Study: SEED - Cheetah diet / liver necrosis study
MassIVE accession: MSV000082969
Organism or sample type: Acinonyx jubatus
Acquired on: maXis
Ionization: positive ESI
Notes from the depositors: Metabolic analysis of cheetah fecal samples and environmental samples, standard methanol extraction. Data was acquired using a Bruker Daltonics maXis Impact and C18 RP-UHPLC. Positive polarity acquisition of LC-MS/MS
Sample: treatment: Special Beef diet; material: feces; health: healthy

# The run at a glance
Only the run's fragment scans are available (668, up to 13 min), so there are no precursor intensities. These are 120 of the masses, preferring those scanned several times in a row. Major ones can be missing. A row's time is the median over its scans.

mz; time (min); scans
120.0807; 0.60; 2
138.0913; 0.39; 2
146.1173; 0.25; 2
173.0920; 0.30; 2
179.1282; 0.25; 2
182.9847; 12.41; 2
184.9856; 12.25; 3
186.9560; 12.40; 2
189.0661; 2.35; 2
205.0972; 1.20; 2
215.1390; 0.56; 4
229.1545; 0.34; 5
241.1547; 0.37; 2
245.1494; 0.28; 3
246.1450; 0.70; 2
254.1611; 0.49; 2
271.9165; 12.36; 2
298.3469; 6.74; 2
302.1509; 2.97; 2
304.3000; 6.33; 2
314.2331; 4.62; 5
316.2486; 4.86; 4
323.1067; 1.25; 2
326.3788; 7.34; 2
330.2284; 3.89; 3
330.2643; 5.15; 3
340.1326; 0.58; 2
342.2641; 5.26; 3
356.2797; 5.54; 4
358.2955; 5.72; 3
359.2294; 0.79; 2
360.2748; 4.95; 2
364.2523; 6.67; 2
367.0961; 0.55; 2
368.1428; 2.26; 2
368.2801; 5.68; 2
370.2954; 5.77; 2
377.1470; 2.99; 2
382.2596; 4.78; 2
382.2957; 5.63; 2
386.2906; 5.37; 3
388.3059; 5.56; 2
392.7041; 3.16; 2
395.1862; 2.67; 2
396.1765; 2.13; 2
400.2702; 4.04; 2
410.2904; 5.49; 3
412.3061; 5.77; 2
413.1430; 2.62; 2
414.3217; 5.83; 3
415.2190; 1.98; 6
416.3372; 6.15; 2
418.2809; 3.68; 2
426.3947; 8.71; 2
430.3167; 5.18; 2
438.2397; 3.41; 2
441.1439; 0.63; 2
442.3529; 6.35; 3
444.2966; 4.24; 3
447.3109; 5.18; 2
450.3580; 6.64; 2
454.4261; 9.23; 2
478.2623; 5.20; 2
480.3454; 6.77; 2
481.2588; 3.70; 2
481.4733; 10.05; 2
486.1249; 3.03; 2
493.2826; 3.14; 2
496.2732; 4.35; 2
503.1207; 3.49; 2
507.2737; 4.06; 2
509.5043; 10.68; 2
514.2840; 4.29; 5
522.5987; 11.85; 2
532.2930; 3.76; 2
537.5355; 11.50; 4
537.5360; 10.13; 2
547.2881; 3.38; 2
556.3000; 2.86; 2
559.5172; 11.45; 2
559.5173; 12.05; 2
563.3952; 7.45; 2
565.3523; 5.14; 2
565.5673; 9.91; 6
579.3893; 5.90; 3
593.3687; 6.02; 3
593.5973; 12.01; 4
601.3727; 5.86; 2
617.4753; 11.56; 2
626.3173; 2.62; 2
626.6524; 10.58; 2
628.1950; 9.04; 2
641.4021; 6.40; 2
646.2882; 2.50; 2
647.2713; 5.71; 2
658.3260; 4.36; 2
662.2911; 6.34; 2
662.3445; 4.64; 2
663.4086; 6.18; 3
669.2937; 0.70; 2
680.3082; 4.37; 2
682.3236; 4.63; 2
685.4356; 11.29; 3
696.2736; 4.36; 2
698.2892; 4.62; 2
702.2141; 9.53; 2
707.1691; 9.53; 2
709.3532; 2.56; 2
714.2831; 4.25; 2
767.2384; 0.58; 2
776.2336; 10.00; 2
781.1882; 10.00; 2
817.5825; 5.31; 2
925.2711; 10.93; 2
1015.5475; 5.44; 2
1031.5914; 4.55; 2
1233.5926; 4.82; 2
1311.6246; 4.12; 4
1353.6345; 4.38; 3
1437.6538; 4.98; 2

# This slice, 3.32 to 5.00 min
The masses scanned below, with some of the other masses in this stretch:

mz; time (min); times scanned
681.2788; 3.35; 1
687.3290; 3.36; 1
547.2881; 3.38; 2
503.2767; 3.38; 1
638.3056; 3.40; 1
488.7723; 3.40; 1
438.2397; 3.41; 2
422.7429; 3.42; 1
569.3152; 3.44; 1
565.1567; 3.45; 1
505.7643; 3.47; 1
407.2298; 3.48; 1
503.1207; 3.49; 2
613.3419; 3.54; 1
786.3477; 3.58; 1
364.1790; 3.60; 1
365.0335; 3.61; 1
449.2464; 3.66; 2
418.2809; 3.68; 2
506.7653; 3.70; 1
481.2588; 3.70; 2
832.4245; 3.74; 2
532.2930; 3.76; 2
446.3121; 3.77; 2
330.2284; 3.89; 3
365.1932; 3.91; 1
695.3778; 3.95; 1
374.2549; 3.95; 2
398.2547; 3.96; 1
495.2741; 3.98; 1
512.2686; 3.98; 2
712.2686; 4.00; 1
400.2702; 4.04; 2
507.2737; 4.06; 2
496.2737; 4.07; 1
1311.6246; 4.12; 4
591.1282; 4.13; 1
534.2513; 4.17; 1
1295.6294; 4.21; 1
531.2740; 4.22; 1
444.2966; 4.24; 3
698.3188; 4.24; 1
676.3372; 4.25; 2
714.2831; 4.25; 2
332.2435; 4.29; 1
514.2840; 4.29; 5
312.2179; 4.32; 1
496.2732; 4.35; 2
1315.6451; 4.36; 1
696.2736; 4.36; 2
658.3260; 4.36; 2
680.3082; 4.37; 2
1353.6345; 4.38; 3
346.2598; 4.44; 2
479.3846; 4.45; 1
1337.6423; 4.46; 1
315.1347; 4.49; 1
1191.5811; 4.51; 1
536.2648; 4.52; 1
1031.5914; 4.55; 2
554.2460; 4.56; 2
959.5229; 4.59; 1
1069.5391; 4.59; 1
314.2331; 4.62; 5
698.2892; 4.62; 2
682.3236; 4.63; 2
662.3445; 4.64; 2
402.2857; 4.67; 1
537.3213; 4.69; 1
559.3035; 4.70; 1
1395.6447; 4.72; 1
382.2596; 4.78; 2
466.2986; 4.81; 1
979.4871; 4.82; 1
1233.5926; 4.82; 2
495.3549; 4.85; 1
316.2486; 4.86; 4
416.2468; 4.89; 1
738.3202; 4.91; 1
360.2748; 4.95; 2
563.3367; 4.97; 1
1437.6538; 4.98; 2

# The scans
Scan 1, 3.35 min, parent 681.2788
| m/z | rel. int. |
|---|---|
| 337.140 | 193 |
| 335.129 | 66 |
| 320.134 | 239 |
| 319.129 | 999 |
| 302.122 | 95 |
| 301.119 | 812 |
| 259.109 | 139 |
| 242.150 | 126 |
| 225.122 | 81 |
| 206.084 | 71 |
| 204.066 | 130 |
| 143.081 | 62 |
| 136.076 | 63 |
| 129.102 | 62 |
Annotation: Fragments with one fitting formula: 136.076 C8H10NO+, 129.102 C6H13N2O+.

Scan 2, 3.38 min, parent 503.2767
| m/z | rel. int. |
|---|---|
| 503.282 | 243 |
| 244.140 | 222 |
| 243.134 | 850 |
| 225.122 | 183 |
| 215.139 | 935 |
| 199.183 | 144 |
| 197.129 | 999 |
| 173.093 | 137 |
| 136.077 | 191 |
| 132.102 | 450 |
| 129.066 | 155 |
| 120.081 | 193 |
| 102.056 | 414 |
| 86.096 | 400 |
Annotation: Fragments with one fitting formula: 136.077 C8H10NO+, 132.102 C6H14NO2+, 129.066 C5H9N2O2+, 120.081 C8H10N+, 86.096 C5H12N+. Often a marker: 136.077 (tyrosine immonium), 120.081 (phenylalanine immonium), 86.096 (leucine or isoleucine immonium); isomers are possible.

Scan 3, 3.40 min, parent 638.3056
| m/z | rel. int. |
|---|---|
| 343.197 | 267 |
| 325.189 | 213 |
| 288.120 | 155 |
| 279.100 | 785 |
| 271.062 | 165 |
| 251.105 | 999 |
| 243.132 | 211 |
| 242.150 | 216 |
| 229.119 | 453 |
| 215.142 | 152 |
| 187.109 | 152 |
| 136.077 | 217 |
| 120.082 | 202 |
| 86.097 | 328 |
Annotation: Fragments with one fitting formula: 120.082 C8H10N+, 86.097 C5H12N+. Often a marker: 120.082 (phenylalanine immonium), 86.097 (leucine or isoleucine immonium); isomers are possible.

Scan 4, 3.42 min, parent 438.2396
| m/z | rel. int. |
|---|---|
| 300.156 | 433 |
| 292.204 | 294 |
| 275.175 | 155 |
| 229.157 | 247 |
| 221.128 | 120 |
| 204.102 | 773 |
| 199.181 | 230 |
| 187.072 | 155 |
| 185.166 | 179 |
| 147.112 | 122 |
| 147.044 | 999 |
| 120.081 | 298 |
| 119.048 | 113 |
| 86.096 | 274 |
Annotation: [M+H]+ of C25H31N3O4; best candidate, uncertain: Dicoumaroyl Spermidine, O=C(C=Cc1ccc(O)cc1)NCCCCNCCCNC(=O)C=Cc1ccc(O)cc1.
Annotated peaks: m/z 86.096 C5H12N+ | m/z 120.081 C8H10N+ | m/z 147.044 C9H7O2+ | m/z 147.112 C6H15N2O2+ | m/z 185.166 C10H21N2O+ | m/z 187.072 C7H11N2O4+ | m/z 199.181 C11H23N2O+ | m/z 204.102 C12H14NO2+ | m/z 221.128 C12H17N2O2+ | m/z 275.175 C16H23N2O2+ | m/z 292.204 C18H28O3+•
Chance of each structure for C25H31N3O4 [M+H]+: 0.55 Dicoumaroyl Spermidine, O=C(C=Cc1ccc(O)cc1)NCCCCNCCCNC(=O)C=Cc1ccc(O)cc1 | 0.14 O=C1CC(c2ccc(O)cc2)NCCCN(C(=O)C=Cc2ccc(O)cc2)CCCCN1 | 0.31 other

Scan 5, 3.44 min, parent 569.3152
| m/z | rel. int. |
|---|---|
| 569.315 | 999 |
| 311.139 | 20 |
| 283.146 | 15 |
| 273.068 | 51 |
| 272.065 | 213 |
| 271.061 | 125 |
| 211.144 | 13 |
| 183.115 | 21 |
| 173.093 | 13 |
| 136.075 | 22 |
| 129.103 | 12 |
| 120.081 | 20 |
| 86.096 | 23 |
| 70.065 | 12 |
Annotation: Fragments with one fitting formula: 173.093 C7H13N2O3+, 129.103 C6H13N2O+, 120.081 C8H10N+, 86.096 C5H12N+, 70.065 C4H8N+.

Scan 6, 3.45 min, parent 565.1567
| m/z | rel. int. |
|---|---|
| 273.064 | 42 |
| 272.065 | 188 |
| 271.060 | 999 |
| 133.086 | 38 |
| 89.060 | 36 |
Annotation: Tentative composition C26H29O14+. This spectrum alone may not be enough to confirm it.
Annotated peaks: m/z 271.060 C15H11O5+

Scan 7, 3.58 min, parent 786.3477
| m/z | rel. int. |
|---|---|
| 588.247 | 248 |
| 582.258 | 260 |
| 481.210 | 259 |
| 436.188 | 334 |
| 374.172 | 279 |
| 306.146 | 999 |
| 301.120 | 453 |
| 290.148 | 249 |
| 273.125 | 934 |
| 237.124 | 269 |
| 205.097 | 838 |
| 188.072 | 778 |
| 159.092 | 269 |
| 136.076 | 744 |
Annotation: Fragments with one fitting formula: 159.092 C10H11N2+, 136.076 C8H10NO+. Often a marker: 159.092 (tryptophan immonium), 136.076 (tyrosine immonium); isomers are possible.

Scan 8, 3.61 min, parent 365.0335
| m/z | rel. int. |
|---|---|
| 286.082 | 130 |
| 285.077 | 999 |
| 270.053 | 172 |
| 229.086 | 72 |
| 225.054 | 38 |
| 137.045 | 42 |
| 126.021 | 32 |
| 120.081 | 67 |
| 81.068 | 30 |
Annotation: Likely formula C16H12O8S ([M+H]+, ion C16H13O8S+).
Annotated peaks: m/z 229.086 C14H13O3+ | m/z 270.053 C15H10O5+• | m/z 285.077 C16H13O5+ (loss of SO3)

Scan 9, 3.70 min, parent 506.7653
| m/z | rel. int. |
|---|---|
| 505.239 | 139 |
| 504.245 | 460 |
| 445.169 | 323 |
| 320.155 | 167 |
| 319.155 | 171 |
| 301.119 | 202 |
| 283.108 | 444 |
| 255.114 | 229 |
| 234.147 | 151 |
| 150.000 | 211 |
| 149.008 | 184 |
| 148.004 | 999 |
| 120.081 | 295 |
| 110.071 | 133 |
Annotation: Fragments with one fitting formula: 120.081 C8H10N+, 110.071 C5H8N3+. Often a marker: 120.081 (phenylalanine immonium); isomers are possible.

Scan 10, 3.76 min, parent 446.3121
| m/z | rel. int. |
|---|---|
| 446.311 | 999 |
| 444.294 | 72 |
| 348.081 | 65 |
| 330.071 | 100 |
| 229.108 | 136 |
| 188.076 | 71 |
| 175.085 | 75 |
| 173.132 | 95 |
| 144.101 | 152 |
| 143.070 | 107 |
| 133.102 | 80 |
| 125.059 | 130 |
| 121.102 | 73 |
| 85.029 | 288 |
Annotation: Tentative composition C23H44NO7+.

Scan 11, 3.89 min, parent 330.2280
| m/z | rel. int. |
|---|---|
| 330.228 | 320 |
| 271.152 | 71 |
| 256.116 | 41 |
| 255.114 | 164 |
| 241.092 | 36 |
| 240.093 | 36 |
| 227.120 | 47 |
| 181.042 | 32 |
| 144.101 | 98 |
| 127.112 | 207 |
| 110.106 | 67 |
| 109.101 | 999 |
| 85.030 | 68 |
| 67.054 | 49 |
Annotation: Tentative composition C17H32NO5+. A better scan would help confirm this.
Annotated peaks: m/z 67.054 C5H7+ | m/z 109.101 C8H13+ | m/z 127.112 C8H15O+ | m/z 330.228 C17H32NO5+ precursor

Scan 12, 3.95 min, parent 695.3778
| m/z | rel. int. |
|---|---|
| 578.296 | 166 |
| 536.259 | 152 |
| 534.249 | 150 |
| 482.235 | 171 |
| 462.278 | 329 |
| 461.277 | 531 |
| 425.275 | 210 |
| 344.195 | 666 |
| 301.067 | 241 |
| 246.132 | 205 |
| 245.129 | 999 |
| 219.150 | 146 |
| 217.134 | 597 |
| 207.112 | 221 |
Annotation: Not annotated.

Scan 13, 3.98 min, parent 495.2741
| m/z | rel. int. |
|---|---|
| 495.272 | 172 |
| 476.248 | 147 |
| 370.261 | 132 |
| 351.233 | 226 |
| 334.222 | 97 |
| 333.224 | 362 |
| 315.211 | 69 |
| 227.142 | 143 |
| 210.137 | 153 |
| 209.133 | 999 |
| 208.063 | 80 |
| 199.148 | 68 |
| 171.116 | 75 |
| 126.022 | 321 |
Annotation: Likely formula C22H42N2O8S ([M+H]+, ion C22H43N2O8S+). A better scan would help confirm this.
Annotated peaks: m/z 126.022 C2H8NO3S+ | m/z 171.116 C13H15+ | m/z 199.148 C15H19+ | m/z 209.133 C16H17+ | m/z 315.211 C16H31N2O2S+ | m/z 333.224 C21H33OS+ | m/z 495.272 C22H43N2O8S+ precursor
Chance of each structure for C22H42N2O8S [M+H]+: 0.17 C[N+](C)(C)CC(CC(=O)[O-])OC(=O)CCCCCCCCCCCC(=O)NCCS(=O)(=O)O (in silico) | 0.83 other

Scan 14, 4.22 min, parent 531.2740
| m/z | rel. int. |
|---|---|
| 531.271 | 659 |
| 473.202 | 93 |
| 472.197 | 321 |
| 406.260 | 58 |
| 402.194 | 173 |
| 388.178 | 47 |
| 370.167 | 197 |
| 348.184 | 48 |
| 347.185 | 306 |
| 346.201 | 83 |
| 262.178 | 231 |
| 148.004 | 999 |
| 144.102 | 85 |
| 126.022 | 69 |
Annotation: Likely formula C23H44N2O8S ([M+Na]+, ion C23H44N2NaO8S+).
Annotated peaks: m/z 126.022 C2H8NO3S+ | m/z 144.102 C7H14NO2+ | m/z 148.004 C2H7NNaO3S+ | m/z 262.178 C14H25NNaO2+ | m/z 346.201 C20H28NO4+ | m/z 370.167 C16H29NNaO5S+ | m/z 472.197 C20H35NNaO8S+ (loss of C3H9N) | m/z 531.271 C23H44N2NaO8S+ precursor
Chance of each structure for C23H44N2O8S [M+Na]+: 0.20 C[N+](C)(C)CC(CC(=O)[O-])OC(=O)CCCCCCCCCCCCC(=O)NCCS(=O)(=O)O (in silico) | 0.80 other

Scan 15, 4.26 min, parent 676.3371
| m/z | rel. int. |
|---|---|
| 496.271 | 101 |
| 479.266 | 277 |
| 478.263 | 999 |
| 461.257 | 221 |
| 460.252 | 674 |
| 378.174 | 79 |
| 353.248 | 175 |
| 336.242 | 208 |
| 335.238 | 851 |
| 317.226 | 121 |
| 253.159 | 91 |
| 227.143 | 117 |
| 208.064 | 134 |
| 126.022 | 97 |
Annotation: Likely formula C32H53NO12S ([M+H]+, ion C32H54NO12S+). Class: Steroids and steroid derivatives.
Annotated peaks: m/z 126.022 C2H8NO3S+ | m/z 208.064 C7H14NO4S+ | m/z 227.143 C16H19O+ | m/z 253.159 C18H21O+ | m/z 317.226 C24H29+ | m/z 335.238 C24H31O+ | m/z 353.248 C24H33O2+ | m/z 378.174 C20H28NO4S+ | m/z 478.263 C26H40NO5S+

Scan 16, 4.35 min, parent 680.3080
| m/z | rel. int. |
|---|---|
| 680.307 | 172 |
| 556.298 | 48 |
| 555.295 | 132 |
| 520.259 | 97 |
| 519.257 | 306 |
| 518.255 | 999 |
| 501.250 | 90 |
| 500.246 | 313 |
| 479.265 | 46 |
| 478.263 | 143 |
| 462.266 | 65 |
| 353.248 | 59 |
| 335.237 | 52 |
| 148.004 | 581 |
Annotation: Tentative composition C32H51NNaO11S+.
Annotated peaks: m/z 148.004 C2H7NNaO3S+ | m/z 500.246 C26H39NNaO5S+ | m/z 518.255 C26H41NNaO6S+ | m/z 680.307 C32H51NNaO11S+ precursor

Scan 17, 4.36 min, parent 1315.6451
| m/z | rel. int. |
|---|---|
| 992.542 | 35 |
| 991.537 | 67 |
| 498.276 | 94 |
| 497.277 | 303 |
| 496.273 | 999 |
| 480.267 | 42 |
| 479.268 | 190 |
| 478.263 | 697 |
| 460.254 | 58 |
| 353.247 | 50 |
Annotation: Likely formula C32H51NO11S ([2M+H]+, ion C64H103N2O22S2+). Another ion of the same compound would help confirm this.
Annotated peaks: m/z 496.273 C26H42NO6S+

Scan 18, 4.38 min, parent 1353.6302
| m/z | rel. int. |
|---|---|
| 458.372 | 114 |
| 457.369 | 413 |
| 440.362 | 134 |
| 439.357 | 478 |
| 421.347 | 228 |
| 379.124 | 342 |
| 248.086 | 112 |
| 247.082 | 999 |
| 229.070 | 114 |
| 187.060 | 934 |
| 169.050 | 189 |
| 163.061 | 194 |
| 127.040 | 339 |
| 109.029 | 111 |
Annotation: Tentative composition C63H101O31+. Class: Organooxygen compounds.
Annotated peaks: m/z 109.029 C6H5O2+ | m/z 127.040 C6H7O3+ | m/z 163.061 C6H11O5+ | m/z 169.050 C8H9O4+ | m/z 187.060 C8H11O5+ | m/z 229.070 C10H13O6+ | m/z 247.082 C10H15O7+ | m/z 379.124 C15H23O11+ | m/z 421.347 C30H45O+ | m/z 439.357 C30H47O2+ | m/z 457.369 C30H49O3+

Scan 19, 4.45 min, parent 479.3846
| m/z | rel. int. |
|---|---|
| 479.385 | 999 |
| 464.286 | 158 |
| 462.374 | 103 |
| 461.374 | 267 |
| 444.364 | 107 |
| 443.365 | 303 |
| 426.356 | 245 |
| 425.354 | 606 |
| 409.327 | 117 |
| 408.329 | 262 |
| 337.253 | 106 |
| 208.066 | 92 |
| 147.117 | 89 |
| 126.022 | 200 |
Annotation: [M+H]+ of C28H50N2O4; probably Putrescine-CA, CC(CCC(=O)NCCCCN)C1CCC2C3C(O)CC4CC(O)CCC4(C)C3CC(O)C12C or a near isomer. Class: Steroids and steroid derivatives.
Annotated peaks: m/z 147.117 C11H15+ | m/z 425.354 C28H45N2O+ (loss of 3 H2O) | m/z 443.365 C28H47N2O2+ (loss of 2 H2O) | m/z 461.374 C28H49N2O3+ (loss of H2O) | m/z 479.385 C28H51N2O4+ precursor
Chance of each structure for C28H50N2O4 [M+H]+: 0.47 Putrescine-CA, CC(CCC(=O)NCCCCN)C1CCC2C3C(O)CC4CC(O)CCC4(C)C3CC(O)C12C | 0.03 CC(CCC(=O)NCCCCN)C1CCC2C3C(O)C(O)C4CC(O)CCC4(C)C3CCC12C (in silico) | 0.50 other

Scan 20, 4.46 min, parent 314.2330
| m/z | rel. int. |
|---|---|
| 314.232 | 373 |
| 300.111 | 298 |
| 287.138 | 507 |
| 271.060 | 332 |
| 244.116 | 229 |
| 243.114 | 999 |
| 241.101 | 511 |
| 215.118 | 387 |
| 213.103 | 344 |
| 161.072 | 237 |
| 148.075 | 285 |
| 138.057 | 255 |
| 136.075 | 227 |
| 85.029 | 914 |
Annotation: Tentative composition C17H32NO4+. Some main peaks are unassigned, so the spectrum may be mixed.

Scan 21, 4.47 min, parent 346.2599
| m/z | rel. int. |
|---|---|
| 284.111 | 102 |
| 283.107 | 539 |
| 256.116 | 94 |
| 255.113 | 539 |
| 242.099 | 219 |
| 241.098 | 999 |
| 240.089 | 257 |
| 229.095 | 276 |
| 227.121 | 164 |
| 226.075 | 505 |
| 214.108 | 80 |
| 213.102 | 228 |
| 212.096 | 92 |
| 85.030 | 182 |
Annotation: Tentative composition C18H36NO5+. A better scan would help confirm this. Some main peaks are unassigned, so the spectrum may be mixed.

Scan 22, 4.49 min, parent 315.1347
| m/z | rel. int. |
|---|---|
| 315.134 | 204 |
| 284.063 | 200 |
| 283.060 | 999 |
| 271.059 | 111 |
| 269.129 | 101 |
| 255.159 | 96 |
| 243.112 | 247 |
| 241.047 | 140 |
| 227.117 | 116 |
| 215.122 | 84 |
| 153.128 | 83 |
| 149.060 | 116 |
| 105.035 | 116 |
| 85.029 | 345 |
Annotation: Tentative composition C17H19N2O4+.

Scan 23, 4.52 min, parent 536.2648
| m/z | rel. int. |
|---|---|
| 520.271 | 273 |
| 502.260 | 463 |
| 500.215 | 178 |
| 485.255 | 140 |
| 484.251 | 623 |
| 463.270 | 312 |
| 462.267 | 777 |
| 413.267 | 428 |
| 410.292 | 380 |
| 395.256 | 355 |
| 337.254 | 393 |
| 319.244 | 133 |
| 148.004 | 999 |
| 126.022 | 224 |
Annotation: [M+Na]+ of C26H43NO7S; a weak lead is CC(CCC(=O)NCCS(=O)(=O)O)C1CCC2C3C(O)CC4CC(O)CCC4(C)C3CC(=O)C12C or something close to it.
Annotated peaks: m/z 126.022 C2H8NO3S+ | m/z 148.004 C2H7NNaO3S+ | m/z 395.256 C24H36NaO3+ | m/z 410.292 C23H40NO5+ | m/z 413.267 C24H38NaO4+

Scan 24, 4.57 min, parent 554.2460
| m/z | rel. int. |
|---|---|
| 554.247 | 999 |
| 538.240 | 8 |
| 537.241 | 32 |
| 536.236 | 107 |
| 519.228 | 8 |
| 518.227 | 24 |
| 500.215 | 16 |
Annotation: Precursor loses H2O to 536.236, 2 H2O to 518.227, 3 H2O to 500.215.

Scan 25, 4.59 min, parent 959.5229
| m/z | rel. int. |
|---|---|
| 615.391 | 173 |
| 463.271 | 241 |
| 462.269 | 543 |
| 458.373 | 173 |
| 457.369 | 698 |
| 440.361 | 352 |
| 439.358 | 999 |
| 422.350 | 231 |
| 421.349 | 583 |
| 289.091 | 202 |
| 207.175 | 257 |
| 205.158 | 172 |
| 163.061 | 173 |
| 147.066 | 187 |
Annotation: [M+H]+ of C48H78O19; a weak lead is CC1OC(OC2C(OC3C(OC4CCC5(C)C(CCC6(C)C5CC=C5C7CC(C)(CO)CC(O)C7(C)CCC56C)C4(C)CO)OC(C(=O)O)C(O)C3O)OC(CO)C(O)C2O)C(O)C(O)C1O or something close to it.
Annotated peaks: m/z 147.066 C6H11O4+ | m/z 163.061 C6H11O5+ | m/z 207.175 C14H23O+ | m/z 289.091 C12H17O8+ | m/z 421.349 C30H45O+ | m/z 439.358 C30H47O2+ | m/z 457.369 C30H49O3+ | m/z 615.391 C36H55O8+
Chance of each structure for C48H78O19 [M+H]+: 0.26 CC1OC(OC2C(OC3C(OC4CCC5(C)C(CCC6(C)C5CC=C5C7CC(C)(CO)CC(O)C7(C)CCC56C)C4(C)CO)OC(C(=O)O)C(O)C3O)OC(CO)C(O)C2O)C(O)C(O)C1O | 0.11 soyasaponin A3, CC1OC(OC2C(OC3C(OC4CCC5(C)C(CCC6(C)C5CC=C5C7CC(C)(C)C(O)C(O)C7(C)CCC56C)C4(C)CO)OC(C(=O)O)C(O)C3O)OC(CO)C(O)C2O)C(O)C(O)C1O | 0.05 CC1OC(OC2C(OC3C(OC4CCC5(C)C(CCC6(C)C5CC=C5C7CC(C)(CO)C(C)C(O)C7(C)CCC56C)C4CO)OC(C(=O)O)C(O)C3O)OC(CO)C(O)C2O)C(O)C(O)C1O | 0.58 other

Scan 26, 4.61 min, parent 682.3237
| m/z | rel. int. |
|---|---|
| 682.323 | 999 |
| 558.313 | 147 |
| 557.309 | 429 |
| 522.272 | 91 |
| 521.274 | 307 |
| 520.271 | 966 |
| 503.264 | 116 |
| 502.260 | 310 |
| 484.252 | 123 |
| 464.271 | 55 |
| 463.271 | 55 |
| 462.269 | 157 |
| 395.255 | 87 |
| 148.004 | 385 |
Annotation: Likely formula C32H53NO11S ([M+Na]+, ion C32H53NNaO11S+).
Annotated peaks: m/z 395.255 C24H36NaO3+ | m/z 502.260 C26H41NNaO5S+ | m/z 520.271 C26H43NNaO6S+ | m/z 557.309 C30H46NaO8+ | m/z 682.323 C32H53NNaO11S+ precursor
Chance of each structure for C32H53NO11S [M+Na]+: 0.14 CC(CCC(=O)NCCS(=O)(=O)O)C1CCC2C3C(=O)CC4CC(OC5OC(CO)C(O)C(O)C5O)CCC4(C)C3CCC12C (in silico) | 0.04 CC(CCC(=O)NCCS(=O)(=O)O)C1CCC2C3C(OC4OC(CO)C(O)C(O)C4O)CC4CC(=O)CCC4(C)C3CCC12C (in silico) | 0.82 other

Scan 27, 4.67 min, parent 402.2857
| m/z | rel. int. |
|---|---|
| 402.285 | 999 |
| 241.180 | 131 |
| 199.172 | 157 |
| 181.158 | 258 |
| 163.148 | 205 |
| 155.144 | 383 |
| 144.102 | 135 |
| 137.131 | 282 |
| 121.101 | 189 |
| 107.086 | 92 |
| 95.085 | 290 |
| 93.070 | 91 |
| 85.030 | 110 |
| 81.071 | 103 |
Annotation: Likely formula C21H39NO6 ([M+H]+, ion C21H40NO6+).
Annotated peaks: m/z 93.070 C7H9+ | m/z 95.085 C7H11+ | m/z 107.086 C8H11+ | m/z 121.101 C9H13+ | m/z 144.102 C7H14NO2+ | m/z 155.144 C10H19O+ | m/z 163.148 C12H19+ | m/z 241.180 C14H25O3+ | m/z 402.285 C21H40NO6+ precursor

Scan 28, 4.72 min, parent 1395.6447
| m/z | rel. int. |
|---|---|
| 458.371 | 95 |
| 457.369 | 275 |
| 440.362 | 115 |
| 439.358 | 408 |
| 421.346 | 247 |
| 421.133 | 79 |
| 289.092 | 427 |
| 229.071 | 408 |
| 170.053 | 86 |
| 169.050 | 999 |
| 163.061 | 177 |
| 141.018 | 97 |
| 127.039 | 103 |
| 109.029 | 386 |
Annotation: Fragments with one fitting formula: 127.039 C6H7O3+, 109.029 C6H5O2+.

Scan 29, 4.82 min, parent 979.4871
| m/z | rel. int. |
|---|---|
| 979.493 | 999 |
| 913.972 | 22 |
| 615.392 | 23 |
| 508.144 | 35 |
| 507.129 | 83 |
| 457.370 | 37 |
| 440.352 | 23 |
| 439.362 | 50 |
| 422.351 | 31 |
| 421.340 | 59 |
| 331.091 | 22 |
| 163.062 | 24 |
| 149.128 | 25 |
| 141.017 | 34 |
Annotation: Tentative composition C48H76NaO19+. Another ion of the same compound would help confirm this.

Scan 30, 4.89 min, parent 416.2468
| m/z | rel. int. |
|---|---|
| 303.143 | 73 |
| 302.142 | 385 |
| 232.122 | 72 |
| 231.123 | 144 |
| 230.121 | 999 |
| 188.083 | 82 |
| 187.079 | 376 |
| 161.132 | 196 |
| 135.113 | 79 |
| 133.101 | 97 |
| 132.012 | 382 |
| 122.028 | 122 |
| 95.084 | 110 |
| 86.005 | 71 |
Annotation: Fragments with one fitting formula: 135.113 C5H15N2O2+. Ranked ion formulas (unconfirmed): C21H38NO5S+, score 0.42.

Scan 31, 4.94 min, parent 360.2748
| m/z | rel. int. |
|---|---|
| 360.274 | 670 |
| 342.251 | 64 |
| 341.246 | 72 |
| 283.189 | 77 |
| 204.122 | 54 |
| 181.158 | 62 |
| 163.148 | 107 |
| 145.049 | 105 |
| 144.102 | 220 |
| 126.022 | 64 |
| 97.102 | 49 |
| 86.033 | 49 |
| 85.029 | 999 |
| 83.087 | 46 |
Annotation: Lipid: CAR 12:0;O (C19H37NO5, [M+H]+). The places of the oxygens and of any double bond are not determined.
Annotated peaks: m/z 85.029 C4H5O2+ | m/z 97.102 C7H13+ | m/z 144.102 C7H14NO2+ | m/z 145.049 C6H9O4+ | m/z 163.148 C12H19+ | m/z 204.122 C9H18NO4+ | m/z 360.274 C19H38NO5+ precursor

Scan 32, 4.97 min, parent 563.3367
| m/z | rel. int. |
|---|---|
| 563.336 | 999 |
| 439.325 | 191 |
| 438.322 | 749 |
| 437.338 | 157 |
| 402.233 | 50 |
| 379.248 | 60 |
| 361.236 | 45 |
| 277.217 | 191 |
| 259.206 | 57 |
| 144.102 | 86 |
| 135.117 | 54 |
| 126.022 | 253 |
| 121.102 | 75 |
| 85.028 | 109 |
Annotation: Tentative composition C27H51N2O8S+.
Annotated peaks: m/z 85.028 C4H5O2+ | m/z 121.102 C9H13+ | m/z 135.117 C10H15+ | m/z 144.102 C7H14NO2+ | m/z 259.206 C18H27O+ | m/z 277.217 C18H29O2+ | m/z 379.248 C22H35O5+ | m/z 437.338 C25H45N2O4+ | m/z 438.322 C25H44NO5+ | m/z 563.336 C27H51N2O8S+ precursor
Chance of each structure for C27H50N2O8S [M+H]+: 0.18 C[N+](C)(C)CC(CC(=O)[O-])OC(=O)CCCCCCCC=CCCCCCCCC(=O)NCCS(=O)(=O)O (in silico) | 0.82 other

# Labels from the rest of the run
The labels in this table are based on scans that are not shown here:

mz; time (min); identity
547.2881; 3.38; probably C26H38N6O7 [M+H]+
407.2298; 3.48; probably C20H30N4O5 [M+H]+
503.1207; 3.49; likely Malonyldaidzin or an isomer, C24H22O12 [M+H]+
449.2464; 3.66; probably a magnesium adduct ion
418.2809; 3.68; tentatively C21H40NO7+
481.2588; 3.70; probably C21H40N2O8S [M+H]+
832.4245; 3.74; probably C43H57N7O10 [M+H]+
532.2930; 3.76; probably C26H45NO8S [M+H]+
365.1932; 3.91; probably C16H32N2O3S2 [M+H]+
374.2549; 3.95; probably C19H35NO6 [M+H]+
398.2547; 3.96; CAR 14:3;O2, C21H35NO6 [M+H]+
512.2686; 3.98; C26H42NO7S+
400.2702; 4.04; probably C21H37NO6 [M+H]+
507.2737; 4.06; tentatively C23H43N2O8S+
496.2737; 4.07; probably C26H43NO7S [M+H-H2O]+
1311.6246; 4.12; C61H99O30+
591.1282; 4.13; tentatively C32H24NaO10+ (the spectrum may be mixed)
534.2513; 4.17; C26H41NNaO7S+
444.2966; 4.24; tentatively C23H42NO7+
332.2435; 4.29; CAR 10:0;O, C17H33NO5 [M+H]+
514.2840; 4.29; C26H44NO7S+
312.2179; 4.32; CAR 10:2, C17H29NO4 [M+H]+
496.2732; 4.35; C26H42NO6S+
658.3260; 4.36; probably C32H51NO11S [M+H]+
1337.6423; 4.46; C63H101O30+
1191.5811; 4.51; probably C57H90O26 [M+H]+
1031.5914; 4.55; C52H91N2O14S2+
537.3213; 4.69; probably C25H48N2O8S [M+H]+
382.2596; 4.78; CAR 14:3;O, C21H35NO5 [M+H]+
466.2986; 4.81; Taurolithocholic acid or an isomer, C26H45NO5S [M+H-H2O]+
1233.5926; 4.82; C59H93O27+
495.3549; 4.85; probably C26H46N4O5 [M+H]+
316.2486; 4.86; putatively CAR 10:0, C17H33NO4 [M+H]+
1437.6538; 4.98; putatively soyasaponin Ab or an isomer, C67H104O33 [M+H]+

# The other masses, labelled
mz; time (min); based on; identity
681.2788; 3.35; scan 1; not assigned
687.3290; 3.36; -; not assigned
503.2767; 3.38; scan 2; not assigned
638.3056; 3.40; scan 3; not assigned
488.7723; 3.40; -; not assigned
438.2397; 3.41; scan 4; tentatively Dicoumaroyl Spermidine, C25H31N3O4 [M+H]+
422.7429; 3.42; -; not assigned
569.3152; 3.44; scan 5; not assigned
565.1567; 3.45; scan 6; tentatively C26H29O14+
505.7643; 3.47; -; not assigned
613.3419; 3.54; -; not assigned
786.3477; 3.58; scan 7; not assigned
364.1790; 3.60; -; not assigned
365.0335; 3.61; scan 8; probably C16H12O8S [M+H]+
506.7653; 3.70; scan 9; not assigned
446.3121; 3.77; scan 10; tentatively C23H44NO7+
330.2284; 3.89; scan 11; tentatively C17H32NO5+
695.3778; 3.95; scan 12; not assigned
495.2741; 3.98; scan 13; probably C22H42N2O8S [M+H]+
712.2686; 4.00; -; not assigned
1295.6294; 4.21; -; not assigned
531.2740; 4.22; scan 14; probably C23H44N2O8S [M+Na]+
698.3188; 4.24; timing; probably [M+Na]+ of the molecule that gives 676.3372 (C32H53NO12S)
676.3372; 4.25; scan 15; probably C32H53NO12S [M+H]+
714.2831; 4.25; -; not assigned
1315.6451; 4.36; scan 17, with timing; probably [2M+H]+ of the molecule that gives 658.3260 (C32H51NO11S)
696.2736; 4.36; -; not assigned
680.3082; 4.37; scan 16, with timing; probably [M+Na]+ of the molecule that gives 658.3260 (C32H51NO11S)
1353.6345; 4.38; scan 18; tentatively C63H101O31+
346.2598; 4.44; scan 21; tentatively C18H36NO5+ (the spectrum may be mixed)
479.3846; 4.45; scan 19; likely Putrescine-CA or an isomer, C28H50N2O4 [M+H]+
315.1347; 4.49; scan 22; tentatively C17H19N2O4+
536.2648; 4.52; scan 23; tentatively CC(CCC(=O)NCCS(=O)(=O)O)C1CCC2C3C(O)CC4CC(O)CCC4(C)C3CC(=O)C12C or an isomer, C26H43NO7S [M+Na]+
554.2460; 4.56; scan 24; not assigned
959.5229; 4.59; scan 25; tentatively CC1OC(OC2C(OC3C(OC4CCC5(C)C(CCC6(C)C5CC=C5C7CC(C)(CO)CC(O)C7(C)CCC56C)C4(C)CO)OC(C(=O)O)C(O)C3O)OC(CO)C(O)C2O)C(O)C(O)C1O or an isomer, C48H78O19 [M+H]+
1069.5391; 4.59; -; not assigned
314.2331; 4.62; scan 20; tentatively C17H32NO4+ (the spectrum may be mixed)
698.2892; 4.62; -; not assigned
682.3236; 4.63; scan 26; probably C32H53NO11S [M+Na]+
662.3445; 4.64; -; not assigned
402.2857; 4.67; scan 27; probably C21H39NO6 [M+H]+
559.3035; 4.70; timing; probably [M+Na]+ of the molecule that gives 537.3213 (C25H48N2O8S)
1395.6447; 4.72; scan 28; not assigned
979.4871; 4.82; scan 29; tentatively C48H76NaO19+
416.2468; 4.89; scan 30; not assigned
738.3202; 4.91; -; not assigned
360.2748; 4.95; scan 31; CAR 12:0;O, C19H37NO5 [M+H]+
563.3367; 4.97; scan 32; tentatively C27H51N2O8S+

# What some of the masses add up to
- At 4.25 min, 2 masses probably come from one molecule, C32H53NO12S: 676.3372 [M+H]+ and 698.3188 [M+Na]+.
- At 4.36 min, 3 masses probably come from one molecule, C32H51NO11S: 658.3260 [M+H]+, 680.3082 [M+Na]+ and 1315.6451 [2M+H]+.
- At 4.69 min, 2 masses probably come from one molecule, C25H48N2O8S: 537.3213 [M+H]+ and 559.3035 [M+Na]+.